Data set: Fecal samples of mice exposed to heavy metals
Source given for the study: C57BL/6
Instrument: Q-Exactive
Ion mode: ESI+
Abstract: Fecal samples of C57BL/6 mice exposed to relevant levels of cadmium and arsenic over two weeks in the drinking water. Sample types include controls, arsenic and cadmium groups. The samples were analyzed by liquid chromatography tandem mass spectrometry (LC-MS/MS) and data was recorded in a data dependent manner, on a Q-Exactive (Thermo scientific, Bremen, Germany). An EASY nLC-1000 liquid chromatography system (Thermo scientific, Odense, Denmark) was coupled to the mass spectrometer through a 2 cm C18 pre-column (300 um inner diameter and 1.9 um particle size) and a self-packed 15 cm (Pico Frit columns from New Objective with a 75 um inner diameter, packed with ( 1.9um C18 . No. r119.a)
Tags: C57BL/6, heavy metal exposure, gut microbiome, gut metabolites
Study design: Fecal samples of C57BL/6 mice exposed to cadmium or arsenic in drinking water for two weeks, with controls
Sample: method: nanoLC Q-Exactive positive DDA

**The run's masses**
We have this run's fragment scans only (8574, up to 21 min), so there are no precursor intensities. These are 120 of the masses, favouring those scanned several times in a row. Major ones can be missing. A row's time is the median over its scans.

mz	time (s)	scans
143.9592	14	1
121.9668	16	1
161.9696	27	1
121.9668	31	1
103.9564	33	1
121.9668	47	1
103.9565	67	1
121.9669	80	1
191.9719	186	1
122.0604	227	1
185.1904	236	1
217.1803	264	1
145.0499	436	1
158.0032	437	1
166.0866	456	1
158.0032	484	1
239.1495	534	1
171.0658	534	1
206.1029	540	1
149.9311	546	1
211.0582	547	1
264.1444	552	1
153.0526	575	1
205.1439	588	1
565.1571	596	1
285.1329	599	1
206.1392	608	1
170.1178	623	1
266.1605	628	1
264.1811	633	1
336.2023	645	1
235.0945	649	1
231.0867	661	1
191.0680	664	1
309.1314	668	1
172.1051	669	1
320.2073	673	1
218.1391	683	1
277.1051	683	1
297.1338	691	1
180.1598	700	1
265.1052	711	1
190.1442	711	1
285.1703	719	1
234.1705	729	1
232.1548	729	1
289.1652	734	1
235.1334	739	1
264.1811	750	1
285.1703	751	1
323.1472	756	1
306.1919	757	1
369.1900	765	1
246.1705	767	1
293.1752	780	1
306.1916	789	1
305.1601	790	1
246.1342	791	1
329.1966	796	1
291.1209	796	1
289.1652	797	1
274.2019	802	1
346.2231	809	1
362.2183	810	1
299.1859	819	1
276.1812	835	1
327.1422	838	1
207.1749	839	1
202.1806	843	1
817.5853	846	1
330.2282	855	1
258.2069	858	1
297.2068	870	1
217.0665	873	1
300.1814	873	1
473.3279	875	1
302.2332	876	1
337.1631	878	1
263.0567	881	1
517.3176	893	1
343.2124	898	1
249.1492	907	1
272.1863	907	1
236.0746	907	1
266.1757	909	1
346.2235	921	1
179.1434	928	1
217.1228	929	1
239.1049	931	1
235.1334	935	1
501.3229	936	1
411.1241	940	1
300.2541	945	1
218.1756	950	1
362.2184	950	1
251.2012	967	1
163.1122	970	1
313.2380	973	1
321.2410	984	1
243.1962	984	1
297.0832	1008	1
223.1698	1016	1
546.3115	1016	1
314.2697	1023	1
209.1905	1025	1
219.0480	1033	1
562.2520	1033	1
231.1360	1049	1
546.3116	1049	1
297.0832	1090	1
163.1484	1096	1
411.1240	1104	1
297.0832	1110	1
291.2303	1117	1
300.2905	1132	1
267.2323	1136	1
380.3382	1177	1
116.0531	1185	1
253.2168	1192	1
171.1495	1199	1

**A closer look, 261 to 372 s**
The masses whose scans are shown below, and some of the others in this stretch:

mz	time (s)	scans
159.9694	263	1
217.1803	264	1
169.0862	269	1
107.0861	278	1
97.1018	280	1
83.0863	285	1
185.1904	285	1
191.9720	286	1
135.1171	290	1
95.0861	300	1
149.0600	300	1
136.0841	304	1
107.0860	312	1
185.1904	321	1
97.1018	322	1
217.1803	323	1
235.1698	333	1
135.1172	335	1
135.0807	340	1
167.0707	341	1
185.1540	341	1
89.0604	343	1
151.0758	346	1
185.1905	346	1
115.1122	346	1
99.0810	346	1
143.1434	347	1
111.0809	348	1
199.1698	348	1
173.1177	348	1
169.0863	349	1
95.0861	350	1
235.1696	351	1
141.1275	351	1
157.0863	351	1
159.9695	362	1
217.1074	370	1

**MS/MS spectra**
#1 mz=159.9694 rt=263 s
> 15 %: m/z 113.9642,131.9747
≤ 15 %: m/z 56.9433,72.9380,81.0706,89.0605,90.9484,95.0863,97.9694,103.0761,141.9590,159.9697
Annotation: Likely inorganic or metal-containing ion. Confidence 0.80.

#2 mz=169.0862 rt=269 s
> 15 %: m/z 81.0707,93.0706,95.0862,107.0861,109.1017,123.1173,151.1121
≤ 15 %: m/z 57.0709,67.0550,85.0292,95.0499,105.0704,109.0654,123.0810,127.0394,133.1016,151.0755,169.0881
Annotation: Likely formula C9H12O3 ([M+H]+, ion C9H13O3+). Confidence 0.77.
Peaks:
169.0881 precursor
151.0755 C9H11O2+ (H2O lost)
127.0394 C6H7O3+ (C3H6 lost)
123.0810 C8H11O+ (CH2O2 lost)
109.0654 C7H9O+ (C2H4O2 lost)
107.0861 C8H11+ (CH2O3 lost)
105.0704 C8H9+ (CH2O2 + H2O lost)
95.0862 C7H11+ (C2H2O3 lost)
95.0499 C6H7O+ (C3H6O2 lost)
93.0706 C7H9+ (C2H4O3 lost)
85.0292 C4H5O2+ (C5H8O lost)
81.0707 C6H9+ (C3H4O3 lost)
67.0550 C5H7+
57.0709 C4H9+

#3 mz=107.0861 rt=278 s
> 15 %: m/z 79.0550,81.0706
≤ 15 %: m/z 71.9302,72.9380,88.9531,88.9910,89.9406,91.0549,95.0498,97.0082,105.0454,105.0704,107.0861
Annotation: Ion formula probably C8H11+. Confidence 0.82.
Peaks:
107.0861 precursor
91.0549 C7H7+ (CH4 lost)
81.0706 C6H9+ (C2H2 lost)
79.0550 C6H7+ (C2H4 lost)

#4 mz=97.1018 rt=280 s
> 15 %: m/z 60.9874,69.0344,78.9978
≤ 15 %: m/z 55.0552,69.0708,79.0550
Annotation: Ion formula probably C7H13+. This ion alone may not settle the call.

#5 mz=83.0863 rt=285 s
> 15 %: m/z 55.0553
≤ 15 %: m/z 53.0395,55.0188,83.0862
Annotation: Ion formula C6H11+; adduct and structure open. Confidence 0.99.
Peaks:
83.0862 precursor
55.0553 C4H7+ (C2H4 lost)
53.0395 C4H5+ (C2H6 lost)

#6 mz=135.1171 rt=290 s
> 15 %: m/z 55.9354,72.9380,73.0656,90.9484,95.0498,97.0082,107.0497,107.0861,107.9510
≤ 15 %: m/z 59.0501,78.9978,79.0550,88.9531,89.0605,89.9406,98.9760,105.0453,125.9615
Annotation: Ion formula probably C10H15+. May be an in-source fragment. Much of the strong signal is not assigned to this ion.

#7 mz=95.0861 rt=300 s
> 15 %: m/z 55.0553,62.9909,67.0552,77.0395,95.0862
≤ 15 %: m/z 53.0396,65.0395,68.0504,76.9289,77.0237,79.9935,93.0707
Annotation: Ion formula C7H11+; adduct and structure open. This ion alone may not settle the call. Confidence 0.93.
Peaks:
95.0862 precursor
67.0552 C5H7+ (C2H4 lost)
65.0395 C5H5+ (C2H6 lost)
55.0553 C4H7+ (C3H4 lost)
53.0396 C4H5+ (C3H6 lost)

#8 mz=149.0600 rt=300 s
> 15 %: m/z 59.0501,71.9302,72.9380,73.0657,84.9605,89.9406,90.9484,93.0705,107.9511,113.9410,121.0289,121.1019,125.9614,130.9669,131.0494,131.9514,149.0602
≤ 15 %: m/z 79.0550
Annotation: Ion formula probably C9H9O2+.

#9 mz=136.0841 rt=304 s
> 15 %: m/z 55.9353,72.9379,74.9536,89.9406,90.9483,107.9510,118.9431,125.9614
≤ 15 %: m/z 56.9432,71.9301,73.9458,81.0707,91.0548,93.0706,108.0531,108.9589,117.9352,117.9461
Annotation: Ion formula C9H11O+; adduct and structure open. What was isolated is the M+1 isotope of that ion.

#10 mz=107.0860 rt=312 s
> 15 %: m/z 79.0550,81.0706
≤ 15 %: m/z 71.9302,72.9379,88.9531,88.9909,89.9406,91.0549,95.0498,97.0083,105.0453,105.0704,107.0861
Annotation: Ion formula probably C8H11+. Confidence 0.82.
Peaks:
107.0861 precursor
91.0549 C7H7+ (CH4 lost)
81.0706 C6H9+ (C2H2 lost)
79.0550 C6H7+ (C2H4 lost)

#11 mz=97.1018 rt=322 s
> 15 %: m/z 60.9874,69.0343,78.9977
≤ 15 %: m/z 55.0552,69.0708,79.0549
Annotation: Ion formula probably C7H13+. This ion alone may not settle the call.

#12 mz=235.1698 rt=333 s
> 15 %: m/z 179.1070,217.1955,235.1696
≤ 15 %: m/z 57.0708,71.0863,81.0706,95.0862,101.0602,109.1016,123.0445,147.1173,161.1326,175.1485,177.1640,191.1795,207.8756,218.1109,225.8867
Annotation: Likely formula C15H22O2 ([M+H]+, ion C15H23O2+). Confidence 0.95.
Peaks:
235.1696 precursor
179.1070 C11H15O2+ (C4H8 lost)
177.1640 C13H21+ (C2H2O2 lost)
175.1485 C13H19+ (C2H4O2 lost)
161.1326 C12H17+ (C3H6O2 lost)
147.1173 C11H15+ (C4H8O2 lost)
123.0445 C7H7O2+
109.1016 C8H13+
101.0602 C5H9O2+
95.0862 C7H11+
81.0706 C6H9+
71.0863 C5H11+
57.0708 C4H9+

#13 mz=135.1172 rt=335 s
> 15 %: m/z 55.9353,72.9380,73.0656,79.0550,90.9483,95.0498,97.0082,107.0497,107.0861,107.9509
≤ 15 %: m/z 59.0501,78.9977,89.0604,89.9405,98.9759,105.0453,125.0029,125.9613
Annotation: Ion formula C10H15+; adduct and structure open. May be an in-source fragment. Much of the strong signal is not assigned to this ion.

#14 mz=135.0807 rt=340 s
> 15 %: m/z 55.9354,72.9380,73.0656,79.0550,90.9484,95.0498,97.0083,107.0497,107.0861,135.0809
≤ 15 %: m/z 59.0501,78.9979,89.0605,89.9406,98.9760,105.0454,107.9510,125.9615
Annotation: Ion formula C9H11O+; adduct and structure open.

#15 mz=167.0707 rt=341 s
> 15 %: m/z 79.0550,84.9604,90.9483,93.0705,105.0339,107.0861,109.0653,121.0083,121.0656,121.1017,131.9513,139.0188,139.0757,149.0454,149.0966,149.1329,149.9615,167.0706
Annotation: Likely formula C9H10O3 ([M+H]+, ion C9H11O3+).

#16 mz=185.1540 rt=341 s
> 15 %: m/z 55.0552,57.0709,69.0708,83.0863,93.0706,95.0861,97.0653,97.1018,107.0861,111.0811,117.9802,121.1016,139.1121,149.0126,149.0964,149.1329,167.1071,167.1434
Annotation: [M+H]+ of C11H20O2; a weak lead is delta-Undecalactone, CCCCCCC1CCCC(=O)O1 or something close to it. Confidence 0.61.
Peaks:
167.1434 C11H19O+ (H2O lost)
149.1329 C11H17+ (2 H2O lost)
139.1121 C9H15O+ (C2H6O lost)
121.1016 C9H13+
111.0811 C7H11O+ (C4H10O lost)
107.0861 C8H11+
97.1018 C7H13+ (C4H8O2 lost)
97.0653 C6H9O+ (C5H12O lost)
95.0861 C7H11+ (C4H10O2 lost)
93.0706 C7H9+
83.0863 C6H11+
69.0708 C5H9+
57.0709 C4H9+
55.0552 C4H7+
Possible structures for C11H20O2 [M+H]+ (probability):
16% delta-Undecalactone, CCCCCCC1CCCC(=O)O1
4% CCCCCCC1(C)CCC(=O)O1
80% other

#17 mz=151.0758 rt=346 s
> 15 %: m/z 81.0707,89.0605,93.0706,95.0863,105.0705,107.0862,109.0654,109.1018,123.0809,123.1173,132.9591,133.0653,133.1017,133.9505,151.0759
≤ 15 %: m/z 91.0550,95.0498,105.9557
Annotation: Ion formula C9H11O2+; adduct and structure open. Confidence 1.00.
Peaks:
151.0759 precursor
133.0653 C9H9O+ (H2O lost)
123.0809 C8H11O+ (CO lost)
109.0654 C7H9O+ (C2H2O lost)
107.0862 C8H11+ (CO2 lost)
105.0705 C8H9+ (CH2O2 lost)
95.0863 C7H11+ (C2O2 lost)
95.0498 C6H7O+ (C3H4O lost)
93.0706 C7H9+ (C2H2O2 lost)
91.0550 C7H7+ (C2H4O2 lost)
81.0707 C6H9+ (C3H2O2 lost)

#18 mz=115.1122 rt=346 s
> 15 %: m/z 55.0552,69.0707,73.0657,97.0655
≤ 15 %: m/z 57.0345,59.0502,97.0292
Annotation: Likely formula C7H14O ([M+H]+, ion C7H15O+). Confidence 0.94.
Peaks:
73.0657 C4H9O+ (C3H6 lost)
69.0707 C5H9+ (C2H6O lost)
59.0502 C3H7O+ (C4H8 lost)
55.0552 C4H7+ (C3H8O lost)

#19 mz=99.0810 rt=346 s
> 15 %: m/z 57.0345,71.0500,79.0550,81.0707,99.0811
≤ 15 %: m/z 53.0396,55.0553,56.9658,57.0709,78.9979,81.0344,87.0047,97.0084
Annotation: Ion formula C6H11O+; adduct and structure open. Confidence 0.92.
Peaks:
99.0811 precursor
81.0707 C6H9+ (H2O lost)
71.0500 C4H7O+ (C2H4 lost)
57.0345 C3H5O+ (C3H6 lost)
55.0553 C4H7+ (C2H4O lost)
53.0396 C4H5+ (C2H6O lost)

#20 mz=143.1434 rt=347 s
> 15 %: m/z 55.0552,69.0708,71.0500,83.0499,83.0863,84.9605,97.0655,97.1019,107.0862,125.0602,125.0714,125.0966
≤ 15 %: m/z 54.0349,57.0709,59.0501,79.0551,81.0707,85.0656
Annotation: Likely formula C9H18O ([M+H]+, ion C9H19O+). Confidence 0.99.
Peaks:
97.1019 C7H13+ (C2H6O lost)
85.0656 C5H9O+ (C4H10 lost)
83.0863 C6H11+ (C3H8O lost)
81.0707 C6H9+
71.0500 C4H7O+ (C5H12 lost)
69.0708 C5H9+ (C4H10O lost)
59.0501 C3H7O+ (C6H12 lost)
57.0709 C4H9+ (C5H10O lost)
55.0552 C4H7+ (C5H12O lost)

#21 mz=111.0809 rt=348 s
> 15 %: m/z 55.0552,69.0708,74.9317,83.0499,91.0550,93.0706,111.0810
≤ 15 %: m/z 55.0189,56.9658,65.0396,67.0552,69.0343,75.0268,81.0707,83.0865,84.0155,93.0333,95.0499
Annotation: Ion formula C7H11O+; adduct and structure open. Confidence 0.93.
Peaks:
111.0810 precursor
95.0499 C6H7O+ (CH4 lost)
93.0706 C7H9+ (H2O lost)
83.0865 C6H11+ (CO lost)
83.0499 C5H7O+ (C2H4 lost)
81.0707 C6H9+ (CH2O lost)
69.0708 C5H9+ (C2H2O lost)
69.0343 C4H5O+ (C3H6 lost)
67.0552 C5H7+ (C2H4O lost)
65.0396 C5H5+ (C2H6O lost)
55.0552 C4H7+ (C3H4O lost)
55.0189 C3H3O+ (C4H8 lost)

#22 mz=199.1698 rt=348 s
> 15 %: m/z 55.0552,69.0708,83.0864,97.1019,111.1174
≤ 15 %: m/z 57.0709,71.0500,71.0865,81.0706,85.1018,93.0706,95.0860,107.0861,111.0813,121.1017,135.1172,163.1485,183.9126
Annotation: Ion formula C12H23O2+; adduct and structure open. Confidence 1.00.
Peaks:
163.1485 C12H19+ (2 H2O lost)
135.1172 C10H15+
121.1017 C9H13+
111.1174 C8H15+ (C4H8O2 lost)
111.0813 C7H11O+ (C5H12O lost)
107.0861 C8H11+
97.1019 C7H13+
95.0860 C7H11+
93.0706 C7H9+
85.1018 C6H13+
83.0864 C6H11+
81.0706 C6H9+
71.0865 C5H11+
71.0500 C4H7O+
69.0708 C5H9+
57.0709 C4H9+
55.0552 C4H7+

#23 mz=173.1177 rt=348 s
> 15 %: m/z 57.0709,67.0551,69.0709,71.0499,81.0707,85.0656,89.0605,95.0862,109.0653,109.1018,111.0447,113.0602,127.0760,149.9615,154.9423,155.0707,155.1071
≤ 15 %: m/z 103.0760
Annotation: Ion formula C9H17O3+; adduct and structure open. Confidence 1.00.
Peaks:
155.1071 C9H15O2+ (H2O lost)
127.0760 C7H11O2+ (C2H6O lost)
113.0602 C6H9O2+ (C3H8O lost)
111.0447 C6H7O2+
109.1018 C8H13+ (CH2O2 + H2O lost)
109.0653 C7H9O+
103.0760 C5H11O2+ (C4H6O lost)
95.0862 C7H11+ (C2H6O3 lost)
89.0605 C4H9O2+ (C5H8O lost)
85.0656 C5H9O+ (C4H8O2 lost)
81.0707 C6H9+ (C3H8O3 lost)
71.0499 C4H7O+
69.0709 C5H9+
67.0551 C5H7+
57.0709 C4H9+

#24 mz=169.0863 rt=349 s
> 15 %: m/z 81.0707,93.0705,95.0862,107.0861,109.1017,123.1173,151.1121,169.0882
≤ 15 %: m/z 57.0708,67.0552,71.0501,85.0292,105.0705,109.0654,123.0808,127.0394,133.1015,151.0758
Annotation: Likely formula C9H12O3 ([M+H]+, ion C9H13O3+). Confidence 0.91.
Peaks:
169.0882 precursor
151.0758 C9H11O2+ (H2O lost)
127.0394 C6H7O3+ (C3H6 lost)
123.0808 C8H11O+ (CH2O2 lost)
109.0654 C7H9O+ (C2H4O2 lost)
107.0861 C8H11+ (CH2O3 lost)
105.0705 C8H9+ (CH2O2 + H2O lost)
95.0862 C7H11+ (C2H2O3 lost)
93.0705 C7H9+ (C2H4O3 lost)
85.0292 C4H5O2+ (C5H8O lost)
81.0707 C6H9+ (C3H4O3 lost)
71.0501 C4H7O+ (C5H6O2 lost)
67.0552 C5H7+
57.0708 C4H9+

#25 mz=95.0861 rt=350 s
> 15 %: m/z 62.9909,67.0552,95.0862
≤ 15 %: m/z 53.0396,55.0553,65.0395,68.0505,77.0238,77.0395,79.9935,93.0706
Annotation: Ion formula C7H11+; adduct and structure open. This ion alone may not settle the call. Confidence 0.92.
Peaks:
95.0862 precursor
67.0552 C5H7+ (C2H4 lost)
65.0395 C5H5+ (C2H6 lost)
55.0553 C4H7+ (C3H4 lost)
53.0396 C4H5+ (C3H6 lost)

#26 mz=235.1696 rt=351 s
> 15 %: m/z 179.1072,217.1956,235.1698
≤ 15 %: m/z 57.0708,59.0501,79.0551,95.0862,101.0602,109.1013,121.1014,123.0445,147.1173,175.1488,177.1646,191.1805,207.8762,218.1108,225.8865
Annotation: Likely formula C15H22O2 ([M+H]+, ion C15H23O2+). Confidence 0.93.
Peaks:
235.1698 precursor
191.1805 C14H23+ (CO2 lost)
179.1072 C11H15O2+ (C4H8 lost)
177.1646 C13H21+ (C2H2O2 lost)
175.1488 C13H19+ (C2H4O2 lost)
147.1173 C11H15+ (C4H8O2 lost)
123.0445 C7H7O2+
121.1014 C9H13+
109.1013 C8H13+
101.0602 C5H9O2+
95.0862 C7H11+
79.0551 C6H7+
59.0501 C3H7O+
57.0708 C4H9+
Possible structures for C15H22O2 [M+H]+ (probability):
11% 3,5-Ditert-butyl-4-hydroxybenzaldehyde, CC(C)(C)c1cc(C=O)cc(C(C)(C)C)c1O
11% 3,5-Di-tert-butylsalicylaldehyde, CC(C)(C)c1cc(C=O)c(O)c(C(C)(C)C)c1
4% 3,5-Di-tert-butylbenzoic acid, CC(C)(C)c1cc(C(=O)O)cc(C(C)(C)C)c1
74% other

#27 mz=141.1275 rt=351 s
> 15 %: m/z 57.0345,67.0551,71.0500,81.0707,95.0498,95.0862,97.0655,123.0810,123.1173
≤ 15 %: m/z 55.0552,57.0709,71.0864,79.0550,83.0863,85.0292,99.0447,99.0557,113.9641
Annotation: Likely formula C9H16O ([M+H]+, ion C9H17O+). Confidence 0.98.
Peaks:
123.1173 C9H15+ (H2O lost)
97.0655 C6H9O+ (C3H8 lost)
95.0862 C7H11+ (C2H6O lost)
83.0863 C6H11+ (C3H6O lost)
81.0707 C6H9+ (C3H8O lost)
79.0550 C6H7+
71.0864 C5H11+ (C4H6O lost)
71.0500 C4H7O+ (C5H10 lost)
67.0551 C5H7+ (C4H10O lost)
57.0709 C4H9+ (C5H8O lost)
57.0345 C3H5O+ (C6H12 lost)
55.0552 C4H7+ (C5H10O lost)

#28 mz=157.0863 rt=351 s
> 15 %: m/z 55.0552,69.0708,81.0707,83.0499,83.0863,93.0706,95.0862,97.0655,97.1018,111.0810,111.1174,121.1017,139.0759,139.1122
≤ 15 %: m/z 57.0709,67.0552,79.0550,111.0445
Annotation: Ion formula C8H13O3+; adduct and structure open. Confidence 0.99.
Peaks:
139.0759 C8H11O2+ (H2O lost)
111.0810 C7H11O+ (CH2O2 lost)
111.0445 C6H7O2+ (C2H6O lost)
97.0655 C6H9O+ (C2H4O2 lost)
95.0862 C7H11+ (CH2O3 lost)
93.0706 C7H9+ (CH2O2 + H2O lost)
83.0863 C6H11+ (C2H2O3 lost)
83.0499 C5H7O+ (C3H6O2 lost)
81.0707 C6H9+ (C2H4O3 lost)
79.0550 C6H7+ (C2H6O3 lost)
69.0708 C5H9+ (C3H4O3 lost)
67.0552 C5H7+ (C3H6O3 lost)
57.0709 C4H9+
55.0552 C4H7+

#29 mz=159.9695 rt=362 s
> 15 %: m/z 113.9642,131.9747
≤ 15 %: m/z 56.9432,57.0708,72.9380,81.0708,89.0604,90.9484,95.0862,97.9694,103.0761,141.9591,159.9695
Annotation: Likely inorganic or metal-containing ion. Confidence 0.80.

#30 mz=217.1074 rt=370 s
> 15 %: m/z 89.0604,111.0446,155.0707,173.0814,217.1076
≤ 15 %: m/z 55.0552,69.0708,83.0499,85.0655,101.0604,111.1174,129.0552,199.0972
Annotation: Tentatively Lactone G (AA-DEG), O=C1CCCCC(=O)OCCOCCO1 (C10H16O5, [M+H]+). Confidence 0.62.
Peaks:
217.1076 precursor
199.0972 C10H15O4+ (H2O lost)
173.0814 C8H13O4+ (C2H4O lost)
155.0707 C8H11O3+ (C2H6O2 lost)
129.0552 C6H9O3+ (C4H8O2 lost)
111.1174 C8H15+
111.0446 C6H7O2+
101.0604 C5H9O2+
89.0604 C4H9O2+
83.0499 C5H7O+
69.0708 C5H9+
55.0552 C4H7+
Possible structures for C10H16O5 [M+H]+ (probability):
62% Lactone G (AA-DEG), O=C1CCCCC(=O)OCCOCCO1
38% other

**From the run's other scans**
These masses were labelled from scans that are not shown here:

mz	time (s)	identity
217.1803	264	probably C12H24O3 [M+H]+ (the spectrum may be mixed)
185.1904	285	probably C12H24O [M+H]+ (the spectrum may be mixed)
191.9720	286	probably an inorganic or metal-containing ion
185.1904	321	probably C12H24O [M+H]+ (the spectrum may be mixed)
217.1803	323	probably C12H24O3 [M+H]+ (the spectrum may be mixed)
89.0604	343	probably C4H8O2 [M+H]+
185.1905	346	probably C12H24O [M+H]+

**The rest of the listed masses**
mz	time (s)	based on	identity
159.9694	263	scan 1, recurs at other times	probably an inorganic or metal-containing ion (perhaps background, or a peak's tail)
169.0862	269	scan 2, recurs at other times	probably C9H12O3 [M+H]+ (perhaps background, or a peak's tail)
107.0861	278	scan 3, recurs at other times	tentatively C8H11+ (perhaps background, or a peak's tail)
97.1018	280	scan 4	tentatively C7H13+
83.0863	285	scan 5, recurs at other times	C6H11+ (perhaps background, or a peak's tail)
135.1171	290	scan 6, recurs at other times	tentatively C10H15+ (the spectrum may be mixed) (perhaps background, or a peak's tail)
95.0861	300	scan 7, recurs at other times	probably C7H11+ (perhaps background, or a peak's tail)
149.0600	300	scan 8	tentatively C9H9O2+
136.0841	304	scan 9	perhaps an isotope peak of C9H11O+
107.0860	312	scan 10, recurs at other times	tentatively C8H11+ (perhaps background, or a peak's tail)
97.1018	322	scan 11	tentatively C7H13+
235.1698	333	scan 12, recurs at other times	probably C15H22O2 [M+H]+ (perhaps background, or a peak's tail)
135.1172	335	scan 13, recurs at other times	probably C10H15+ (the spectrum may be mixed) (perhaps background, or a peak's tail)
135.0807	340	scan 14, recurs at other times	probably C9H11O+ (perhaps background, or a peak's tail)
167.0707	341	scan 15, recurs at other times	probably C9H10O3 [M+H]+ (perhaps background, or a peak's tail)
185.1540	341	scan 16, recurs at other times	tentatively delta-Undecalactone or an isomer, C11H20O2 [M+H]+ (perhaps background, or a peak's tail)
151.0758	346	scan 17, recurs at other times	C9H11O2+ (perhaps background, or a peak's tail)
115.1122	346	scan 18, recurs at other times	probably C7H14O [M+H]+ (perhaps background, or a peak's tail)
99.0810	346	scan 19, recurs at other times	C6H11O+ (perhaps background, or a peak's tail)
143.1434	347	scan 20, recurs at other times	probably C9H18O [M+H]+ (perhaps background, or a peak's tail)
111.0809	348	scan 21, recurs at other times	C7H11O+ (perhaps background, or a peak's tail)
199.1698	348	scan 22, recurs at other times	C12H23O2+ (perhaps background, or a peak's tail)
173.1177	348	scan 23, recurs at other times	C9H17O3+ (perhaps background, or a peak's tail)
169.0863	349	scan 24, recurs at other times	probably C9H12O3 [M+H]+ (perhaps background, or a peak's tail)
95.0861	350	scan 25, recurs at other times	probably C7H11+ (perhaps background, or a peak's tail)
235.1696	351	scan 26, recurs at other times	probably C15H22O2 [M+H]+ (perhaps background, or a peak's tail)
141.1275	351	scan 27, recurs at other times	probably C9H16O [M+H]+ (perhaps background, or a peak's tail)
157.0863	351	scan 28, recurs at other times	C8H13O3+ (perhaps background, or a peak's tail)
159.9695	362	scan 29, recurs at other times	probably an inorganic or metal-containing ion (perhaps background, or a peak's tail)
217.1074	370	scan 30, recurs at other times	tentatively Lactone G (AA-DEG), C10H16O5 [M+H]+, usually a lab contaminant (perhaps background, or a peak's tail)